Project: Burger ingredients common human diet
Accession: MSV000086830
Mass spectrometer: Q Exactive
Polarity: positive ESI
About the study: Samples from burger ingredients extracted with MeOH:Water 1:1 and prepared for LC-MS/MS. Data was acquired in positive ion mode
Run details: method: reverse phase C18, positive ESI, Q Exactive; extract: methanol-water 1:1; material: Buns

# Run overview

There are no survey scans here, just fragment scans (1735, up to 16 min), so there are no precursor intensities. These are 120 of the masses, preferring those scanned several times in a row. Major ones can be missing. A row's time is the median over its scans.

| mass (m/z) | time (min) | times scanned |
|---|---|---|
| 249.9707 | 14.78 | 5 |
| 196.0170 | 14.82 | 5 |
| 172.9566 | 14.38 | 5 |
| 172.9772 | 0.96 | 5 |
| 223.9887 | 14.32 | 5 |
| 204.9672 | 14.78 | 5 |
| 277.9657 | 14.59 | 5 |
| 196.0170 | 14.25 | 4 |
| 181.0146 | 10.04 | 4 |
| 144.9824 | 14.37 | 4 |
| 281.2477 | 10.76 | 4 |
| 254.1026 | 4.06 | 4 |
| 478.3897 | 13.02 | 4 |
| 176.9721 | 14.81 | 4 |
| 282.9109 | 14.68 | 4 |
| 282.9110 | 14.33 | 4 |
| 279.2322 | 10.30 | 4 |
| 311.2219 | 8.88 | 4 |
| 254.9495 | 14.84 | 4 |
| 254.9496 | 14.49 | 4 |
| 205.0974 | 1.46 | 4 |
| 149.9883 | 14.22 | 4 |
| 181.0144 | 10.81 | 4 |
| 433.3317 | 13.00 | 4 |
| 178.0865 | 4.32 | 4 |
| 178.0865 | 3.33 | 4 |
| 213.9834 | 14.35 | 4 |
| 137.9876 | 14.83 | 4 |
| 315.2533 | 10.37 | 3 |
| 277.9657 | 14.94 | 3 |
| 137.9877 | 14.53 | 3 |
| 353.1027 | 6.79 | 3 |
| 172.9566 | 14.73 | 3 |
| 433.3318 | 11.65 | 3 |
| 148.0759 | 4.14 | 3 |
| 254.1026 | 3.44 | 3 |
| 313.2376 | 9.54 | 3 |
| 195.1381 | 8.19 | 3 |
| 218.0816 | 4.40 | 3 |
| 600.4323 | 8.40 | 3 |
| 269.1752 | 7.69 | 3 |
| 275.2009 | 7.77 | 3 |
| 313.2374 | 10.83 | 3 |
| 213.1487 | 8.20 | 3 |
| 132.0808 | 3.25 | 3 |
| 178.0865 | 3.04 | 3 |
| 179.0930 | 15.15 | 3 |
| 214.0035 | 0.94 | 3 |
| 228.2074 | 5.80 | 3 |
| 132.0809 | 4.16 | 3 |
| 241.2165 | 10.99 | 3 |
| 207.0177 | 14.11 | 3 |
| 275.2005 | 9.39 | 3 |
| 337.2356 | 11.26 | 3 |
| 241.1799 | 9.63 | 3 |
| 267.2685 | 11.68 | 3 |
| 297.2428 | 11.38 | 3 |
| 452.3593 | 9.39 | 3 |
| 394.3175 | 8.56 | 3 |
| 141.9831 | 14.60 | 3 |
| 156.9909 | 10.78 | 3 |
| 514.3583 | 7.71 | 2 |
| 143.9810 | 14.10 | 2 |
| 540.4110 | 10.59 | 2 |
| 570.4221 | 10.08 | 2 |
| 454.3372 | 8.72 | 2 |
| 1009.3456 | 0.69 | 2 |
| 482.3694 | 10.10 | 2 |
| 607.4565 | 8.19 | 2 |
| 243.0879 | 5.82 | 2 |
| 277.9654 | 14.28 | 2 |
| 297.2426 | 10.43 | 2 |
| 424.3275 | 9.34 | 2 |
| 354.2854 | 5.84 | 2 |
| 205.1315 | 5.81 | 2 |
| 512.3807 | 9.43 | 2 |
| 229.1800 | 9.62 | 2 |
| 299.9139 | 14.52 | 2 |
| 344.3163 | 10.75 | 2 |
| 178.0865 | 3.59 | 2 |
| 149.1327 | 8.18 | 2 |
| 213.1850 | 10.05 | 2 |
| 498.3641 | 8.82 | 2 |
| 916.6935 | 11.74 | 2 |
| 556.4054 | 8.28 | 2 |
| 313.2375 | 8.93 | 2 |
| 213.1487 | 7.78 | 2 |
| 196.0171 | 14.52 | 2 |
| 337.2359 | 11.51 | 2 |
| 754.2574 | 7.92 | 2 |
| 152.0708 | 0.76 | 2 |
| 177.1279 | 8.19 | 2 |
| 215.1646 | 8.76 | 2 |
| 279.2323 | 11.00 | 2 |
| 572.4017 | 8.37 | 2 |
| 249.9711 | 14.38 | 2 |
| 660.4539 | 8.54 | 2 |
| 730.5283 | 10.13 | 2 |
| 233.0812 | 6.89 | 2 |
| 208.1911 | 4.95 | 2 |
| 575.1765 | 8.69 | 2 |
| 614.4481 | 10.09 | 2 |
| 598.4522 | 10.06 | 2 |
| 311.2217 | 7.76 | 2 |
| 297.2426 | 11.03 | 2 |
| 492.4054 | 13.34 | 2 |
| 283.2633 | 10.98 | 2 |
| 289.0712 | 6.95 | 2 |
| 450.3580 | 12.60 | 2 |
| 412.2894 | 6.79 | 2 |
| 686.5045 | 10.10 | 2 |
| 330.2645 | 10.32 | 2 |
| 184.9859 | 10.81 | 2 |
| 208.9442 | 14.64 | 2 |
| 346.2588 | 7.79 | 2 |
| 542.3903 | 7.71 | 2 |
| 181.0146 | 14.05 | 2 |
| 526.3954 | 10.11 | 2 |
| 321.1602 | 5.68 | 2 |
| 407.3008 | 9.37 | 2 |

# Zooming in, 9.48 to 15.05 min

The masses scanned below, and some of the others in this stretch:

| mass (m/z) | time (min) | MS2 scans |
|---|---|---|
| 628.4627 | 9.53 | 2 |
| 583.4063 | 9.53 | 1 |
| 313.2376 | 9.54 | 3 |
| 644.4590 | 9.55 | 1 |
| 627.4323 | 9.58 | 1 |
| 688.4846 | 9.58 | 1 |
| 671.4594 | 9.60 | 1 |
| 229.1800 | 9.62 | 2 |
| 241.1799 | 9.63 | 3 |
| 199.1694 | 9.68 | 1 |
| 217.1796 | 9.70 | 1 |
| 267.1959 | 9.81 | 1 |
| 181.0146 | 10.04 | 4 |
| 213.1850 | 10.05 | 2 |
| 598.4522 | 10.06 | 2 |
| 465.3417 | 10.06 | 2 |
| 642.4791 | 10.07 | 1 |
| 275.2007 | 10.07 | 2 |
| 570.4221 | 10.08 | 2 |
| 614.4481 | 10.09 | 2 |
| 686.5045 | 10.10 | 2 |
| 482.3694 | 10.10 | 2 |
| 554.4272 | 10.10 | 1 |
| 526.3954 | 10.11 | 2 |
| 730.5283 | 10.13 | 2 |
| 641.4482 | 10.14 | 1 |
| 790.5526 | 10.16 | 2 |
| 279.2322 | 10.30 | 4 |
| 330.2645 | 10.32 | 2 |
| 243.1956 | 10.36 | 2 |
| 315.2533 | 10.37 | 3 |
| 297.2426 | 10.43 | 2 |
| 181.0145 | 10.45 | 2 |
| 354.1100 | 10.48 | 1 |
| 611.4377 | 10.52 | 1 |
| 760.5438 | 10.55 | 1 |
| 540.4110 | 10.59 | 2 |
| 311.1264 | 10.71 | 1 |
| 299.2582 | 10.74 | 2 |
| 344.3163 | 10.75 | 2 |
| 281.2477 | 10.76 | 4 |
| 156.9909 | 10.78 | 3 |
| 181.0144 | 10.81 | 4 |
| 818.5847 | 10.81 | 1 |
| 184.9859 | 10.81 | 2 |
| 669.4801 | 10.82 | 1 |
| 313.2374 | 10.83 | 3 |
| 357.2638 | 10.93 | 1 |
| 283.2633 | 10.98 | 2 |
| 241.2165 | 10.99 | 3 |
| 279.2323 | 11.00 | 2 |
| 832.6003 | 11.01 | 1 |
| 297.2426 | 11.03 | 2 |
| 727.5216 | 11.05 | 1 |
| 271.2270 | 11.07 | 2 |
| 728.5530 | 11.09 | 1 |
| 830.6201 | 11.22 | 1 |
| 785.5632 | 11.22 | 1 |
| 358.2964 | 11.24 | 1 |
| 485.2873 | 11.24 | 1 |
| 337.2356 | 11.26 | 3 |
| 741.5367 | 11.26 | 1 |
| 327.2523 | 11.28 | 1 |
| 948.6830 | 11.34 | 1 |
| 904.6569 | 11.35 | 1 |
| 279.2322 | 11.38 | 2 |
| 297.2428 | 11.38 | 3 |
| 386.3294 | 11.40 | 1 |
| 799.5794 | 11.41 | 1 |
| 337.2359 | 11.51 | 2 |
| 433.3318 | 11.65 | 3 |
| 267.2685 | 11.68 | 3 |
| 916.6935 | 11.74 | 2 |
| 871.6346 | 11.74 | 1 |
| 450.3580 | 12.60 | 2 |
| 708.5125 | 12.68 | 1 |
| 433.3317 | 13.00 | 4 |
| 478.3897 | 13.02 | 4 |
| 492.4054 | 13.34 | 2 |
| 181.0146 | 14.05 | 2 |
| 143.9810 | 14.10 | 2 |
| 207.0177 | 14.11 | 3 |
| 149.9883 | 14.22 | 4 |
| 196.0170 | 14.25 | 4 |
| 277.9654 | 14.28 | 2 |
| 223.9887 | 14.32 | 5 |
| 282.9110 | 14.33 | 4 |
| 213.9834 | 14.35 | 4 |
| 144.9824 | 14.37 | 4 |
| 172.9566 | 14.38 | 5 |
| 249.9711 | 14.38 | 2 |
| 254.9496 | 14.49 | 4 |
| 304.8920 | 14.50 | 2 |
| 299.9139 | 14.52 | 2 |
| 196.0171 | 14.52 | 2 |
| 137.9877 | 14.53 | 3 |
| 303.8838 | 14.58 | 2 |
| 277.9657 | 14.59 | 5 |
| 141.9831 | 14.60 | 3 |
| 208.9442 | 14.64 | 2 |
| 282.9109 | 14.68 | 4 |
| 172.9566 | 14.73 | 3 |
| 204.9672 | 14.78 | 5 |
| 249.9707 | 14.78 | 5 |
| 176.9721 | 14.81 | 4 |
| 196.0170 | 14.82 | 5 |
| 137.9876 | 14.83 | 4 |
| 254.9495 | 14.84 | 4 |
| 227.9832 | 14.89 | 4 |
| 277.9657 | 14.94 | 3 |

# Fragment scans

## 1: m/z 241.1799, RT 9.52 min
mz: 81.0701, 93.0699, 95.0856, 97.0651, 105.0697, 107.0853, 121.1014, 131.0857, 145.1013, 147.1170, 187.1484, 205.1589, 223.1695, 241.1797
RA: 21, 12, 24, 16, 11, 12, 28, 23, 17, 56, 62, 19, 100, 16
Losses from the precursor: H2O to 223.1695, 2 H2O to 205.1589, 3 H2O to 187.1484. Assigned ions: 223.1695 C14H23O2+, 187.1484 C14H19+, 147.1170 C11H15+. A weak lead: FA 14:2;O, C14H24O3, [M+H]+.

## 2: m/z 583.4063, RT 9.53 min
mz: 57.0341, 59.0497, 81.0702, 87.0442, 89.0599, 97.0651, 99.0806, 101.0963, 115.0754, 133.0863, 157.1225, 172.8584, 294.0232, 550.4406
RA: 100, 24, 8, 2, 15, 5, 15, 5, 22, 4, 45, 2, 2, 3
Ion formula probably C29H59O11+. This ion alone may not settle the call.

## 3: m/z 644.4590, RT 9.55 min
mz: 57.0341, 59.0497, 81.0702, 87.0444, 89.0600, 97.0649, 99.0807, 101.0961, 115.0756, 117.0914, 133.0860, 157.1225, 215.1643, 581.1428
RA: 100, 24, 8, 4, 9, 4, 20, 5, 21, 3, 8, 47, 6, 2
Assigned ions: 157.1225 C9H17O2+, 57.0341 C3H5O+. Ion C31H66NO12+, likely [M+NH4]+ of C31H62O12; structure open.
Ranked candidates for C31H62O12 [M+NH4]+: 0.10 C=CCOCC(C)OCC(C)OCC(C)OCC(C)OCC(C)OCC(C)OCCOCCOCCOCCOCCO (in silico); 0.90 not listed

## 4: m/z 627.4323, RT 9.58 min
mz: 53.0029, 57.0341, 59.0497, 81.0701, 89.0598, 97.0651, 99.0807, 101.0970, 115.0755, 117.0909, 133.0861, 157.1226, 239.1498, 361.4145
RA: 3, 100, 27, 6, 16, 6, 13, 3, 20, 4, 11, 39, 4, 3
Elutes with scan 3, and the two masses fit one molecule, C31H62O12, as [M+NH4]+ there and [M+H]+ here. The ion is then C31H63O12+.

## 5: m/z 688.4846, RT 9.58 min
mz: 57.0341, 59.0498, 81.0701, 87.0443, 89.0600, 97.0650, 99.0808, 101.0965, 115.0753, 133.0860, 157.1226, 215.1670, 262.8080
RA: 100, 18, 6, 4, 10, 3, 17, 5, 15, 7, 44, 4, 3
Peaks explained: 157.1226 C9H17O2+, 99.0808 C6H11O+, 59.0498 C3H7O+, 57.0341 C3H5O+. Ion C33H70NO13+, likely [M+NH4]+ of C33H66O13; structure open.

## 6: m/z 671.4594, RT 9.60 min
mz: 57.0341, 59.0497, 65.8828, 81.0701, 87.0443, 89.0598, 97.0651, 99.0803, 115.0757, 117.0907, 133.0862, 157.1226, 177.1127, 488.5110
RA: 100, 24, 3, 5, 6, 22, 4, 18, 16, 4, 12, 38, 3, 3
Elutes with scan 5, and the two masses fit one molecule, C33H66O13, as [M+NH4]+ there and [M+H]+ here. That would make the ion C33H67O13+.

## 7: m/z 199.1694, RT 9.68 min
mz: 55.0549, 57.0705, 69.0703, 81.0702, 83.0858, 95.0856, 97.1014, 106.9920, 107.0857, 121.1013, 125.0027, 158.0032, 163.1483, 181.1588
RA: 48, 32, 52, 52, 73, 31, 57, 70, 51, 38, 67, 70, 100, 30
Assigned ions: 163.1483 C12H19+, 83.0858 C6H11+. Composition C12H23O2+; not identified further.

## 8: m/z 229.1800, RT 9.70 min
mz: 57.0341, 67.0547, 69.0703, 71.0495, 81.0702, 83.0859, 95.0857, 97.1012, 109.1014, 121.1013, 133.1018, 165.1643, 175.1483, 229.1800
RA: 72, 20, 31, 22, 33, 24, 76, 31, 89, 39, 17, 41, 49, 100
Assigned ions: 175.1483 C13H19+, 121.1013 C9H13+, 109.1014 C8H13+, 95.0857 C7H11+, 81.0702 C6H9+, 57.0341 C3H5O+. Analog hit: FA 18:2;O | [M+H]+ | delta -68.0626 | -C5H8. Formula C13H24O3, [M+H]+. The link is tentative.

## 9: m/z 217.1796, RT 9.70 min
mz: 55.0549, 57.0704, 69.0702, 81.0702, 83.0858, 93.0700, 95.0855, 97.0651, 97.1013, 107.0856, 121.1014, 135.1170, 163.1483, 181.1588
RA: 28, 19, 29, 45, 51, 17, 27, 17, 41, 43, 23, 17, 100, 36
Fragment formulas: 181.1588 C12H21O+, 163.1483 C12H19+, 107.0856 C8H11+, 97.1013 C7H13+, 83.0858 C6H11+, 81.0702 C6H9+. Ion C12H25O3+, likely [M+H]+ of C12H24O3; structure open.

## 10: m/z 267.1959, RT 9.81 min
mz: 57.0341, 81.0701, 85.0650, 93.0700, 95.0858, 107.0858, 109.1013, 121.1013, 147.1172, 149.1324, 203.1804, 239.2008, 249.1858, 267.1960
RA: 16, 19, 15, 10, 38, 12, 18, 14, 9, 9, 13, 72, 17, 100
Fragment formulas: 239.2008 C15H27O2+, 95.0858 C7H11+. Composition C16H27O3+; not identified further.

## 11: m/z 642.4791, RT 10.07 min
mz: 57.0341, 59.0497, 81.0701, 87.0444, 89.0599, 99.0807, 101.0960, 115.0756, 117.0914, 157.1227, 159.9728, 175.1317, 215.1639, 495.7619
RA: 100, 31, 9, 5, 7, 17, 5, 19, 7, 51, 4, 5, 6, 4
Fragment formulas: 157.1227 C9H17O2+, 115.0756 C6H11O2+, 59.0497 C3H7O+, 57.0341 C3H5O+. Ion C32H68NO11+, likely [M+NH4]+ of C32H64O11; structure open.
Ranked candidates for C32H64O11 [M+NH4]+: 0.15 C=COC(C)COC(C)COC(C)COC(C)COC(C)COC(C)COC(C)COC(C)COC(C)COC(C)CO; 0.05 C=CCOC(C)COC(C)COC(C)COC(C)COC(C)COC(C)COC(C)COC(C)COC(C)COCCO (in silico); 0.04 C=COCC(C)OCC(C)OCC(C)OCC(C)OCC(C)OCC(C)OCC(C)OCC(C)OCC(C)OCC(C)O (in silico); 0.76 not listed

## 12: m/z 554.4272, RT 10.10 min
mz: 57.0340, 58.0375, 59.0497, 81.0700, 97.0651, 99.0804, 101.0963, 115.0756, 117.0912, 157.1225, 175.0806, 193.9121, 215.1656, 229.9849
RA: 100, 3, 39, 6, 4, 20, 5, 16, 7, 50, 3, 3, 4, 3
Ranked ion formulas (unconfirmed): C28H60NO9+ 0.74. Assuming C28H60NO9+: peaks explained: 157.1225 C9H17O2+, 59.0497 C3H7O+, 57.0340 C3H5O+.

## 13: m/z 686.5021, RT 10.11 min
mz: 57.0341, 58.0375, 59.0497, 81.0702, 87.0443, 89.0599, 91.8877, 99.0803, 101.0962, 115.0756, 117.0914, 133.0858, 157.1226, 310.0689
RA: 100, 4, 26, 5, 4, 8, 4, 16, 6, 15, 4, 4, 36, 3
Fragments: 157.1226 C9H17O2+, 59.0497 C3H7O+, 57.0341 C3H5O+. Ion C34H72NO12+, likely [M+NH4]+ of C34H68O12; structure open.

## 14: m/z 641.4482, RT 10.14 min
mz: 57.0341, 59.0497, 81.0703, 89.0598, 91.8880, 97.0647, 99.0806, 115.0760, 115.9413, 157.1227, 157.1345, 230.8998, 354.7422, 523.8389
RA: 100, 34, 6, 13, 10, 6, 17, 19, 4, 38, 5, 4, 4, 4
Ion formula probably C32H65O12+. This ion alone may not settle the call.

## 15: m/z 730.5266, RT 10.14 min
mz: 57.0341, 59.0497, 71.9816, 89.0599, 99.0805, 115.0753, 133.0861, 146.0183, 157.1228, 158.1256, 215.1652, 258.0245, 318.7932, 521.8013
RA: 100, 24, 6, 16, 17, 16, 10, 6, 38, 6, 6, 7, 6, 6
Ranked ion formulas (unconfirmed): C43H72NO8+ 0.80. Top candidate: [M+H]+ of C43H71NO8. Assuming C43H72NO8+: assigned ions: 157.1228 C9H17O2+, 57.0341 C3H5O+.

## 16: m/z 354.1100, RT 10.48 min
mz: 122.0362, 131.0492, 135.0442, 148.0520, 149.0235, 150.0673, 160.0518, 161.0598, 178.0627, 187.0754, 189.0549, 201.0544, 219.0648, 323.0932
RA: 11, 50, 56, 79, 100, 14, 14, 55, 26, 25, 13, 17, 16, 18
Ranked ion formulas (unconfirmed): C17H21ClNO5+ 0.16.

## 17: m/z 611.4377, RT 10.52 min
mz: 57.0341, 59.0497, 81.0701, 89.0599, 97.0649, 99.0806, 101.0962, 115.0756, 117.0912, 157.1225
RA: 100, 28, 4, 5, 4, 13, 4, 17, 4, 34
Ion formula probably C31H63O11+. This ion alone may not settle the call.

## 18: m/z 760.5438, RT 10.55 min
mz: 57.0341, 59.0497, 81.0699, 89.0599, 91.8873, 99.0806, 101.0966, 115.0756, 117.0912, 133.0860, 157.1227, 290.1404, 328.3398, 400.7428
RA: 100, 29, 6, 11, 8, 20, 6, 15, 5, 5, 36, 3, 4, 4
Fragments: 157.1227 C9H17O2+, 115.0756 C6H11O2+, 99.0806 C6H11O+, 89.0599 C4H9O2+, 59.0497 C3H7O+, 57.0341 C3H5O+. Ion formula probably C37H78NO14+.

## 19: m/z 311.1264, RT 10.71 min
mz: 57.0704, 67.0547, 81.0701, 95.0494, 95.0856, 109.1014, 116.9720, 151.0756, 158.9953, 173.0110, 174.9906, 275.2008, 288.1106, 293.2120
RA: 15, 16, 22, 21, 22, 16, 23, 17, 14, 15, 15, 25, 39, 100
Low-mass fragments fit 109.1014 C8H13+, 95.0856 C7H11+, 95.0494 C6H7O+, 81.0701 C6H9+, 67.0547 C5H7+.

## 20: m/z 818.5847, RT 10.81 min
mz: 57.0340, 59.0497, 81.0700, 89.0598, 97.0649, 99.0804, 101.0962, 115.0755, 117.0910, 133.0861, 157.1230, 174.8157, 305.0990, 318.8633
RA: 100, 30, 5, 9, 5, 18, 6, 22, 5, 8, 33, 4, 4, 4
Fragment formulas: 157.1230 C9H17O2+, 115.0755 C6H11O2+, 99.0804 C6H11O+, 89.0598 C4H9O2+, 59.0497 C3H7O+, 57.0340 C3H5O+. Ion formula probably C40H84NO15+.

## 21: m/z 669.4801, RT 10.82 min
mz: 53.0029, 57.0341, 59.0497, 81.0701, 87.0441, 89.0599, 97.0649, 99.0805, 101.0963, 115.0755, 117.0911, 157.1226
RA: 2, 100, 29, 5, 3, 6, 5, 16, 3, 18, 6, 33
Ion formula probably C34H69O12+. This ion alone may not settle the call.

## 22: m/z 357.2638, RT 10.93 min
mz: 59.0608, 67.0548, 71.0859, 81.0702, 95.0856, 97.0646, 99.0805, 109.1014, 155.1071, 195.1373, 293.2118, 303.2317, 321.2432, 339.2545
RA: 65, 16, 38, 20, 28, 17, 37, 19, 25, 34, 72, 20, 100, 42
Losses from the precursor: H2O to 339.2545, 2 H2O to 321.2432, 3 H2O to 303.2317. Fragments: 339.2545 C20H35O4+, 321.2432 C20H33O3+, 293.2118 C18H29O3+, 195.1373 C12H19O2+, 99.0805 C6H11O+, 71.0859 C5H11+. Ion C20H37O5+, likely [M+H]+ of C20H36O5; structure open.

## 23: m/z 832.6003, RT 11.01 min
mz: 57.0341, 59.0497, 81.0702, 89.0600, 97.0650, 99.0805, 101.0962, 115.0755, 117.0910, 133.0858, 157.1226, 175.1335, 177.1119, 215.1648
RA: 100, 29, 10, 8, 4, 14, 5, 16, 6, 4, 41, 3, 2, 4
Low-mass fragments fit 157.1226 C9H17O2+, 115.0755 C6H11O2+, 99.0805 C6H11O+, 59.0497 C3H7O+, 57.0341 C3H5O+.

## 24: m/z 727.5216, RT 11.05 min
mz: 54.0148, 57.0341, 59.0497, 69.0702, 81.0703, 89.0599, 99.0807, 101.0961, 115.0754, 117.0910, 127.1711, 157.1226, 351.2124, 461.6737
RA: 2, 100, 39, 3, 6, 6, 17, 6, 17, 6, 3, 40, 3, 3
Ranked ion formulas (unconfirmed): C37H75O13+ 0.61; C48H72O3P+ 0.13; C38H71N4O9+ 0.12. Top candidate: [M+H]+ of C37H74O13. Assuming C37H75O13+: assigned product ions: 157.1226 C9H17O2+, 99.0807 C6H11O+, 59.0497 C3H7O+, 57.0341 C3H5O+.

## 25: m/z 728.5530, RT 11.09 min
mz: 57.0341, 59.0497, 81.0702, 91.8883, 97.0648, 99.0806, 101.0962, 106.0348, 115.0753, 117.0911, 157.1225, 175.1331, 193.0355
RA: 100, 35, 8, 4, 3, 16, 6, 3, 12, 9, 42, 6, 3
Ranked ion formulas (unconfirmed): C37H78NO12+ 0.62. Top candidate: [M+NH4]+ of C37H74O12. Assuming C37H78NO12+: peaks explained: 157.1225 C9H17O2+, 99.0806 C6H11O+, 59.0497 C3H7O+, 57.0341 C3H5O+.

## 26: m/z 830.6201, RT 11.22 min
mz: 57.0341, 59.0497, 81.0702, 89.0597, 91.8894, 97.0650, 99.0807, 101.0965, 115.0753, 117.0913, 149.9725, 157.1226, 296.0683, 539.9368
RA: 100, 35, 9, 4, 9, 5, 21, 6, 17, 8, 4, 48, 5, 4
Ion formula probably C42H88NO14+.
Ranked candidates for C42H84O14 [M+NH4]+: 0.08 C=CCOCC(C)OCC(C)OCC(C)OCC(C)OCC(C)OCC(C)OCC(C)OCC(C)OCC(C)OCC(C)OCC(C)OCC(C)OCC(C)O (in silico); 0.05 C=CCOC(C)COC(C)COC(C)COC(C)COC(C)COC(C)COC(C)COC(C)COC(C)COC(C)COC(C)COC(C)COC(C)CO (in silico); 0.87 not listed

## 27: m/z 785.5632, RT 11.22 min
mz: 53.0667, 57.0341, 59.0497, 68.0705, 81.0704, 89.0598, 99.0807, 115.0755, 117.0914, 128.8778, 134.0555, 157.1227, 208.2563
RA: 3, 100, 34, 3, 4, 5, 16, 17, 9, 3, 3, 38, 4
Low-mass fragments fit 157.1227 C9H17O2+, 115.0755 C6H11O2+, 99.0807 C6H11O+, 59.0497 C3H7O+, 57.0341 C3H5O+.

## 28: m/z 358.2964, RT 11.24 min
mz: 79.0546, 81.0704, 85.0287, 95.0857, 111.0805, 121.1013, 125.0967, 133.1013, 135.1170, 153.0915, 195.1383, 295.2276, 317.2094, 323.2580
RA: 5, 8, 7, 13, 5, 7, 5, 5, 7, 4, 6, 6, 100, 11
Low-mass fragments fit 135.1170 C10H15+, 121.1013 C9H13+, 95.0857 C7H11+, 85.0287 C4H5O2+, 81.0704 C6H9+.

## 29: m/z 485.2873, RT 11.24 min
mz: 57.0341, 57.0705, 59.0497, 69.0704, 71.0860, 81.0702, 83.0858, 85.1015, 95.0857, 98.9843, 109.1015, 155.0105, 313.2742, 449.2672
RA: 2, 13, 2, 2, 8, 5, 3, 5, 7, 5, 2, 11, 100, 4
Peaks explained: 313.2742 C19H37O3+, 155.0105 C3H8O5P+, 71.0860 C5H11+, 57.0705 C4H9+. A weak lead: LPG 16:0, C22H45O9P, [M+H]+.

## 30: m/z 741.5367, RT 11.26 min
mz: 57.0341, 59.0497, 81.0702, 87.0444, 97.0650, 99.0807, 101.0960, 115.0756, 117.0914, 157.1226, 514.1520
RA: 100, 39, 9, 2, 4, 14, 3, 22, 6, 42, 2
Ion formula probably C38H77O13+. This ion alone may not settle the call.

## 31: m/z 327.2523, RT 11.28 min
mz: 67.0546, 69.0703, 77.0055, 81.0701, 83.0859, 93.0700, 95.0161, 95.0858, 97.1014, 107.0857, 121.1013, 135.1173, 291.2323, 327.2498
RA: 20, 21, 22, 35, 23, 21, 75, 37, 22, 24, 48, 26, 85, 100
Losses from the precursor: 2 H2O to 291.2323. Low-mass fragments fit 135.1173 C10H15+, 121.1013 C9H13+, 107.0857 C8H11+, 95.0858 C7H11+, 81.0701 C6H9+.

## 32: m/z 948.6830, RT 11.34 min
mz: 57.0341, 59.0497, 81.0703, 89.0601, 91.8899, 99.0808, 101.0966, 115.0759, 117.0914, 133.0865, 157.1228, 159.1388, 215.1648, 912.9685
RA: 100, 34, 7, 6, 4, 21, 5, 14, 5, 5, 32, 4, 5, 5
Low-mass fragments fit 157.1228 C9H17O2+, 115.0759 C6H11O2+, 99.0808 C6H11O+, 59.0497 C3H7O+, 57.0341 C3H5O+.

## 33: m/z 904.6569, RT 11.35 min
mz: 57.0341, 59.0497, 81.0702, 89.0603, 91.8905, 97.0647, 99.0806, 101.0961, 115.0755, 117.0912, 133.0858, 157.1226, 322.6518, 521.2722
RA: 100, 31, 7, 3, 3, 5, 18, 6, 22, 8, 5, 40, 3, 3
Low-mass fragments fit 157.1226 C9H17O2+, 115.0755 C6H11O2+, 99.0806 C6H11O+, 59.0497 C3H7O+, 57.0341 C3H5O+.

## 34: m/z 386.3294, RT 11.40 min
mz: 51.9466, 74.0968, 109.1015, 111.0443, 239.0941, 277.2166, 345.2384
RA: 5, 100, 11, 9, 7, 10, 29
Low-mass fragments fit 111.0443 C6H7O2+, 109.1015 C8H13+, 74.0968 C4H12N+.

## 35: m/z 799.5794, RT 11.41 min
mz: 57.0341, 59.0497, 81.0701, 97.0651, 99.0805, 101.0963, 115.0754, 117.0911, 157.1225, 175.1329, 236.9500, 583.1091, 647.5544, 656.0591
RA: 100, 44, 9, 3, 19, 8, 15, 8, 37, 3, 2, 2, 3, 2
Low-mass fragments fit 157.1225 C9H17O2+, 115.0754 C6H11O2+, 99.0805 C6H11O+, 59.0497 C3H7O+, 57.0341 C3H5O+.

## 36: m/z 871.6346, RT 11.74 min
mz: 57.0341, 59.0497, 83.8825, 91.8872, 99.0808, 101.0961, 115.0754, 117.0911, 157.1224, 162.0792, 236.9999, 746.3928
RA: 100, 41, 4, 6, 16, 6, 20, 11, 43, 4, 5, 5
Low-mass fragments fit 157.1224 C9H17O2+, 115.0754 C6H11O2+, 99.0808 C6H11O+, 59.0497 C3H7O+, 57.0341 C3H5O+.

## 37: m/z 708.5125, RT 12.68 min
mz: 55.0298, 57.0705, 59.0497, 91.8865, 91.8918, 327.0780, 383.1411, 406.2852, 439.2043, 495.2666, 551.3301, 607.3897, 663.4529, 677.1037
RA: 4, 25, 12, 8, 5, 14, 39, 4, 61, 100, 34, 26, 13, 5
Losses from the precursor: C2H7N to 663.4529. Low-mass fragments fit 59.0497 C3H7O+, 57.0705 C4H9+.

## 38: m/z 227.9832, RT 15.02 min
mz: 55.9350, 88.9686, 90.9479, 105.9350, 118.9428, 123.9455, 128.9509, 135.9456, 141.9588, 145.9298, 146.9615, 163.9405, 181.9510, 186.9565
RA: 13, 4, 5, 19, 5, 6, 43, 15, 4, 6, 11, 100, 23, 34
Reads as inorganic or metal-containing ion.

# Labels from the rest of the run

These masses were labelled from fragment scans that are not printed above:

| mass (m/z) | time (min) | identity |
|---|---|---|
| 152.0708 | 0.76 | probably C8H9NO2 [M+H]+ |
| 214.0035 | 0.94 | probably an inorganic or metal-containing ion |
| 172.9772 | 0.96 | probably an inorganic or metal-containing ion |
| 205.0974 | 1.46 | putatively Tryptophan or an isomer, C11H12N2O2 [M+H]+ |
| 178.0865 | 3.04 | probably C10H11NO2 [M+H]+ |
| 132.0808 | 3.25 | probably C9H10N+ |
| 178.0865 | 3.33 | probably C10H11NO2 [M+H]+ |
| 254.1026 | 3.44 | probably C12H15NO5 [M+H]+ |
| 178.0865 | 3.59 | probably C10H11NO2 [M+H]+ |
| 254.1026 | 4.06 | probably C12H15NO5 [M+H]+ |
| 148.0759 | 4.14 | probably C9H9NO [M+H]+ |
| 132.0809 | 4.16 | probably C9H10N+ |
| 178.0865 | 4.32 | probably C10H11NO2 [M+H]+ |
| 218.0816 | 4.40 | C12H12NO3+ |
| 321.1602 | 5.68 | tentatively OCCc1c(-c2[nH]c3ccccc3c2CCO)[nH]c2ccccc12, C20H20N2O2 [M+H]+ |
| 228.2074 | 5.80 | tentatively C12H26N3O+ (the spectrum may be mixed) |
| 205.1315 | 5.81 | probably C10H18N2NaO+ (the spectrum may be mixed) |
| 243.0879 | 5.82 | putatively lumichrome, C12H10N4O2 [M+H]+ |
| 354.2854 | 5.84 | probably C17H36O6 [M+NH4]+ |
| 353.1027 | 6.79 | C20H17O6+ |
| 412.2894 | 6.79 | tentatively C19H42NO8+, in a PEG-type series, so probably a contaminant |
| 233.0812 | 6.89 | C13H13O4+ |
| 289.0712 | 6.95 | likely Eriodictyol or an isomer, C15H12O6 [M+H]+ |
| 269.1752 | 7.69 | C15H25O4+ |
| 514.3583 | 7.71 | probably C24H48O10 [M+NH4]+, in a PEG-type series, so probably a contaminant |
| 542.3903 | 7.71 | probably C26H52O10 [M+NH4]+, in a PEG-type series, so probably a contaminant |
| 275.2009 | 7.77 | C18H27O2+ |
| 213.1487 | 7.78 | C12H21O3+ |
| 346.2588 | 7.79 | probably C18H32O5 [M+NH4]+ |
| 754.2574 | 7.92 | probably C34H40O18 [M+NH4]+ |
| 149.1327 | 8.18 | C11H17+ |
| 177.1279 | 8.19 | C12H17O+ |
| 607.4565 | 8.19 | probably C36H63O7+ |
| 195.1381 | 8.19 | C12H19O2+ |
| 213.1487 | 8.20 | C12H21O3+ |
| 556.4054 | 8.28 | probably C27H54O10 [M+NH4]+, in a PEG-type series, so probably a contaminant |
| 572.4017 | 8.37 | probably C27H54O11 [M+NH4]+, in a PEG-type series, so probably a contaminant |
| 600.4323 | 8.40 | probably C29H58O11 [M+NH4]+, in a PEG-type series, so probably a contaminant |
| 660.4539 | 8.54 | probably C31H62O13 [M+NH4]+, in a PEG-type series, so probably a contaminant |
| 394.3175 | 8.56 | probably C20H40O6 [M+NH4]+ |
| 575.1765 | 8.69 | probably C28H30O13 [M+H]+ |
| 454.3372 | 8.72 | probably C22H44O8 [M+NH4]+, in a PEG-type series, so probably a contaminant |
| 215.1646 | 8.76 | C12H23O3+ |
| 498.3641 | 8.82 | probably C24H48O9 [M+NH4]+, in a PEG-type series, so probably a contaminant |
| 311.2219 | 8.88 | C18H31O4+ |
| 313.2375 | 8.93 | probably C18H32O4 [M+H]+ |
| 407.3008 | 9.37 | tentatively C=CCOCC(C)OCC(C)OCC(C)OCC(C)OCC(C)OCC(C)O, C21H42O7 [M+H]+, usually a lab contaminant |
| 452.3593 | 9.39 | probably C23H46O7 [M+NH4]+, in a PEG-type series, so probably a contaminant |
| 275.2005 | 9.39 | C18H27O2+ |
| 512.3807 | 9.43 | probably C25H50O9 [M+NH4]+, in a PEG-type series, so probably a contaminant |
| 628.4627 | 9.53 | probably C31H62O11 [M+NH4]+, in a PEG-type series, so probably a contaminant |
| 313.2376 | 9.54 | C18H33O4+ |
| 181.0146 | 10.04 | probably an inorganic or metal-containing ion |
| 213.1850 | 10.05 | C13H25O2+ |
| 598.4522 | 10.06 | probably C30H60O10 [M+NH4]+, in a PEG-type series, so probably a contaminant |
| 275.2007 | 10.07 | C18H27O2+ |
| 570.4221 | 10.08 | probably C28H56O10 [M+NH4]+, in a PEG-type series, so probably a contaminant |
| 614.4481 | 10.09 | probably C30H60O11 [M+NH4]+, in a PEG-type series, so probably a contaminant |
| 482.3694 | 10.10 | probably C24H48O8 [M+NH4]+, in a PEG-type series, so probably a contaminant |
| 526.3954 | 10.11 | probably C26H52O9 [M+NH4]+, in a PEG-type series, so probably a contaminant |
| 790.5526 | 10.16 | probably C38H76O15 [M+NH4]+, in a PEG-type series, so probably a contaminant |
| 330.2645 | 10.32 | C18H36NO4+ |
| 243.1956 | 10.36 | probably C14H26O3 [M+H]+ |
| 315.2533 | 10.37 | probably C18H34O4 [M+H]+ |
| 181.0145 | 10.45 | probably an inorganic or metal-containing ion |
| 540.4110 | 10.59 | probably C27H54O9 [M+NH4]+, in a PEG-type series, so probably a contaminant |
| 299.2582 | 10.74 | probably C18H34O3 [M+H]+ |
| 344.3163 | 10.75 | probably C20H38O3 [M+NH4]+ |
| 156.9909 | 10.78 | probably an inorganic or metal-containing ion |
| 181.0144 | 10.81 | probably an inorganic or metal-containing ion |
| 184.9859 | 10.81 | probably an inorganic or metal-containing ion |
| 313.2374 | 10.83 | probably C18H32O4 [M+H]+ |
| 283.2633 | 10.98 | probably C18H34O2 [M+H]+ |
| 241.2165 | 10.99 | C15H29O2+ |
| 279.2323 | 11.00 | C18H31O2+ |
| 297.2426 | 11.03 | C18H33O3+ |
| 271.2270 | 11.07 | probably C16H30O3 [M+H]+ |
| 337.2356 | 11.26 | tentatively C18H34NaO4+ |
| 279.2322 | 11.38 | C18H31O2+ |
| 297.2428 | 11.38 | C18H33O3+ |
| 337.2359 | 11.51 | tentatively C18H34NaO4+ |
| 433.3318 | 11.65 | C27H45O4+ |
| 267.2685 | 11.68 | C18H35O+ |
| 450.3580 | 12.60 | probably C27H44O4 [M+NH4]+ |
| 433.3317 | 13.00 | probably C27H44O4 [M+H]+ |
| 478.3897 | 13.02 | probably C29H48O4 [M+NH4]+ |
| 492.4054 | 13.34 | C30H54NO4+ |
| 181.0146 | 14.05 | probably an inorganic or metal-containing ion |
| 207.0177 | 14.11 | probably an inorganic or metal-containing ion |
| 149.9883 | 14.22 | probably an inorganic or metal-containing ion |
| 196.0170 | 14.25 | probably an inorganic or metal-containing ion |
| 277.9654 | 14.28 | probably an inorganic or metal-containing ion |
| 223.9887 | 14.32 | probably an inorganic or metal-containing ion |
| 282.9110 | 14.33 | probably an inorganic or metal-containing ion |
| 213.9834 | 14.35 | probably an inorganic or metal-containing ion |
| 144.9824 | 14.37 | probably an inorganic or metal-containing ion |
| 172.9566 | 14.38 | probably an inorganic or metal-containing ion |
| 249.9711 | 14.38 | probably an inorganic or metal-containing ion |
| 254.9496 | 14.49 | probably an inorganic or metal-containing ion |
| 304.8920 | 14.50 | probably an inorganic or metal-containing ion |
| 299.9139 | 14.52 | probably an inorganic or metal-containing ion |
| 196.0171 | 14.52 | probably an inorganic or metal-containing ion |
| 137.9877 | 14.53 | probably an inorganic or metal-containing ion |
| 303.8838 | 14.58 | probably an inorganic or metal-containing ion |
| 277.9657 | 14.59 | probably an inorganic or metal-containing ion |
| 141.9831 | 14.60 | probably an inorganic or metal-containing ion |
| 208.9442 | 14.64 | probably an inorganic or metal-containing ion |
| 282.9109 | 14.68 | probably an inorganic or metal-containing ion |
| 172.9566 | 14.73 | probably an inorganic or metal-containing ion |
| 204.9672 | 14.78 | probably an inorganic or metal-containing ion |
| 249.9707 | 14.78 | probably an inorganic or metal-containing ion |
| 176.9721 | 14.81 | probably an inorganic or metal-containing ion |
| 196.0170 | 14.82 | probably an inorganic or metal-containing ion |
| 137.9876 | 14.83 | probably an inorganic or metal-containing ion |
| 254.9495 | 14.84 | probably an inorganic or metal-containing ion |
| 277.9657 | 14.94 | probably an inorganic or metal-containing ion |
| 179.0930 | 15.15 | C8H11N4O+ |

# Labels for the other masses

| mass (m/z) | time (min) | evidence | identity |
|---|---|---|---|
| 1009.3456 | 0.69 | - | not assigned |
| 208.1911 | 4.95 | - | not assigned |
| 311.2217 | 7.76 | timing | probably [M+H-H2O]+ of the molecule that gives 346.2588 (C18H32O5) |
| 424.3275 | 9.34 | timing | probably [M+NH4]+ of the molecule that gives 407.3008 (tentatively C=CCOCC(C)OCC(C)OCC(C)OCC(C)OCC(C)OCC(C)O), usually a lab contaminant |
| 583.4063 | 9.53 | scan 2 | tentatively C29H59O11+ |
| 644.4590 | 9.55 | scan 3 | probably C31H62O12 [M+NH4]+, in a PEG-type series, so probably a contaminant |
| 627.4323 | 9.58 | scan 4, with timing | probably [M+H]+ of the molecule that gives 644.4590 (C31H62O12), in a PEG-type series, so probably a contaminant |
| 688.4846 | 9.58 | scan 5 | probably C33H66O13 [M+NH4]+, in a PEG-type series, so probably a contaminant |
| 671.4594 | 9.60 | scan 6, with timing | probably [M+H]+ of the molecule that gives 688.4846 (C33H66O13), in a PEG-type series, so probably a contaminant |
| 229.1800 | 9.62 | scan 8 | probably C13H24O3 [M+H]+ |
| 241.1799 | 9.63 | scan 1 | tentatively FA 14:2;O, C14H24O3 [M+H]+ |
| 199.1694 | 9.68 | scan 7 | C12H23O2+ |
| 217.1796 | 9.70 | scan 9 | probably C12H24O3 [M+H]+ |
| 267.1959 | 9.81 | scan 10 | C16H27O3+ |
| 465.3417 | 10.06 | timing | probably [M+H]+ of the molecule that gives 482.3694 (C24H48O8), in a PEG-type series, so probably a contaminant |
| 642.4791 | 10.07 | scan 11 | probably C32H64O11 [M+NH4]+, in a PEG-type series, so probably a contaminant |
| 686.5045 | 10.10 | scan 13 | probably C34H68O12 [M+NH4]+, in a PEG-type series, so probably a contaminant |
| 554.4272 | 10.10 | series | probably a PEG-type polymer or detergent, in a series 44.026 Da apart in neutral mass |
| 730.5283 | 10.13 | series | probably a PEG-type polymer or detergent, in a series 44.026 Da apart in neutral mass |
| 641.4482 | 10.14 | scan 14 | tentatively C32H65O12+ |
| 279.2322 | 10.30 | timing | probably [M+H-2H2O]+ of the molecule that gives 315.2533 (C18H34O4) |
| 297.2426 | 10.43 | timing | probably [M+H-H2O]+ of the molecule that gives 315.2533 (C18H34O4) |
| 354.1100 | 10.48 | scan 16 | not assigned |
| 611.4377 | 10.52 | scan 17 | tentatively C31H63O11+ |
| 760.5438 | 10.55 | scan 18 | tentatively C37H78NO14+, in a PEG-type series, so probably a contaminant |
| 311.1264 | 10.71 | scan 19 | not assigned |
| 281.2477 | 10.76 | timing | probably [M+H-H2O]+ of the molecule that gives 299.2582 (C18H34O3) |
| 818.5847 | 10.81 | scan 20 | tentatively C40H84NO15+ |
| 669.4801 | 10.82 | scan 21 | tentatively C34H69O12+ |
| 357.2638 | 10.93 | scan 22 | probably C20H36O5 [M+H]+ |
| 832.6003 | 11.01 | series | probably a PEG-type polymer or detergent, in a series 44.026 Da apart in neutral mass |
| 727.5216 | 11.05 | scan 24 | not assigned |
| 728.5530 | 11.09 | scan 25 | not assigned |
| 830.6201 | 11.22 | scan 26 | tentatively C42H88NO14+ |
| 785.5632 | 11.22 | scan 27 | not assigned |
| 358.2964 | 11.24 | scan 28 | not assigned |
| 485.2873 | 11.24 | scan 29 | tentatively LPG 16:0, C22H45O9P [M+H]+ |
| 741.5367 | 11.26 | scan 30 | tentatively C38H77O13+ |
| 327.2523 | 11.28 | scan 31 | not assigned |
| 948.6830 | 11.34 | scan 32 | not assigned |
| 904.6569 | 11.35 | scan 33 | not assigned |
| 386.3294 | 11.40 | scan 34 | not assigned |
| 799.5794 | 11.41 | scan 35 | not assigned |
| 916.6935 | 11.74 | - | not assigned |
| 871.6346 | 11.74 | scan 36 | not assigned |
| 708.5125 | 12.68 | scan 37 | not assigned |
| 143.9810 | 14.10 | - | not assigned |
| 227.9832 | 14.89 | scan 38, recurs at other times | probably an inorganic or metal-containing ion (perhaps background, or a peak's tail) |

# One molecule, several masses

- At 7.79 min, 2 masses probably come from one molecule, C18H32O5: 346.2588 [M+NH4]+ and 311.2217 [M+H-H2O]+.
- At 9.37 min, 2 masses probably come from one molecule, tentatively C=CCOCC(C)OCC(C)OCC(C)OCC(C)OCC(C)OCC(C)O (C21H42O7), usually a lab contaminant: 407.3008 [M+H]+ and 424.3275 [M+NH4]+.
- At 9.55 min, 2 masses probably come from one molecule, C31H62O12, in a PEG-type series, so probably a contaminant: 644.4590 [M+NH4]+ and 627.4323 [M+H]+.
- At 9.58 min, 2 masses probably come from one molecule, C33H66O13, in a PEG-type series, so probably a contaminant: 688.4846 [M+NH4]+ and 671.4594 [M+H]+.
- At 10.10 min, 2 masses probably come from one molecule, C24H48O8, in a PEG-type series, so probably a contaminant: 482.3694 [M+NH4]+ and 465.3417 [M+H]+.
- At 10.37 min, 3 masses probably come from one molecule, C18H34O4: 315.2533 [M+H]+, 297.2426 [M+H-H2O]+ and 279.2322 [M+H-2H2O]+.
- At 10.74 min, 2 masses probably come from one molecule, C18H34O3: 299.2582 [M+H]+ and 281.2477 [M+H-H2O]+.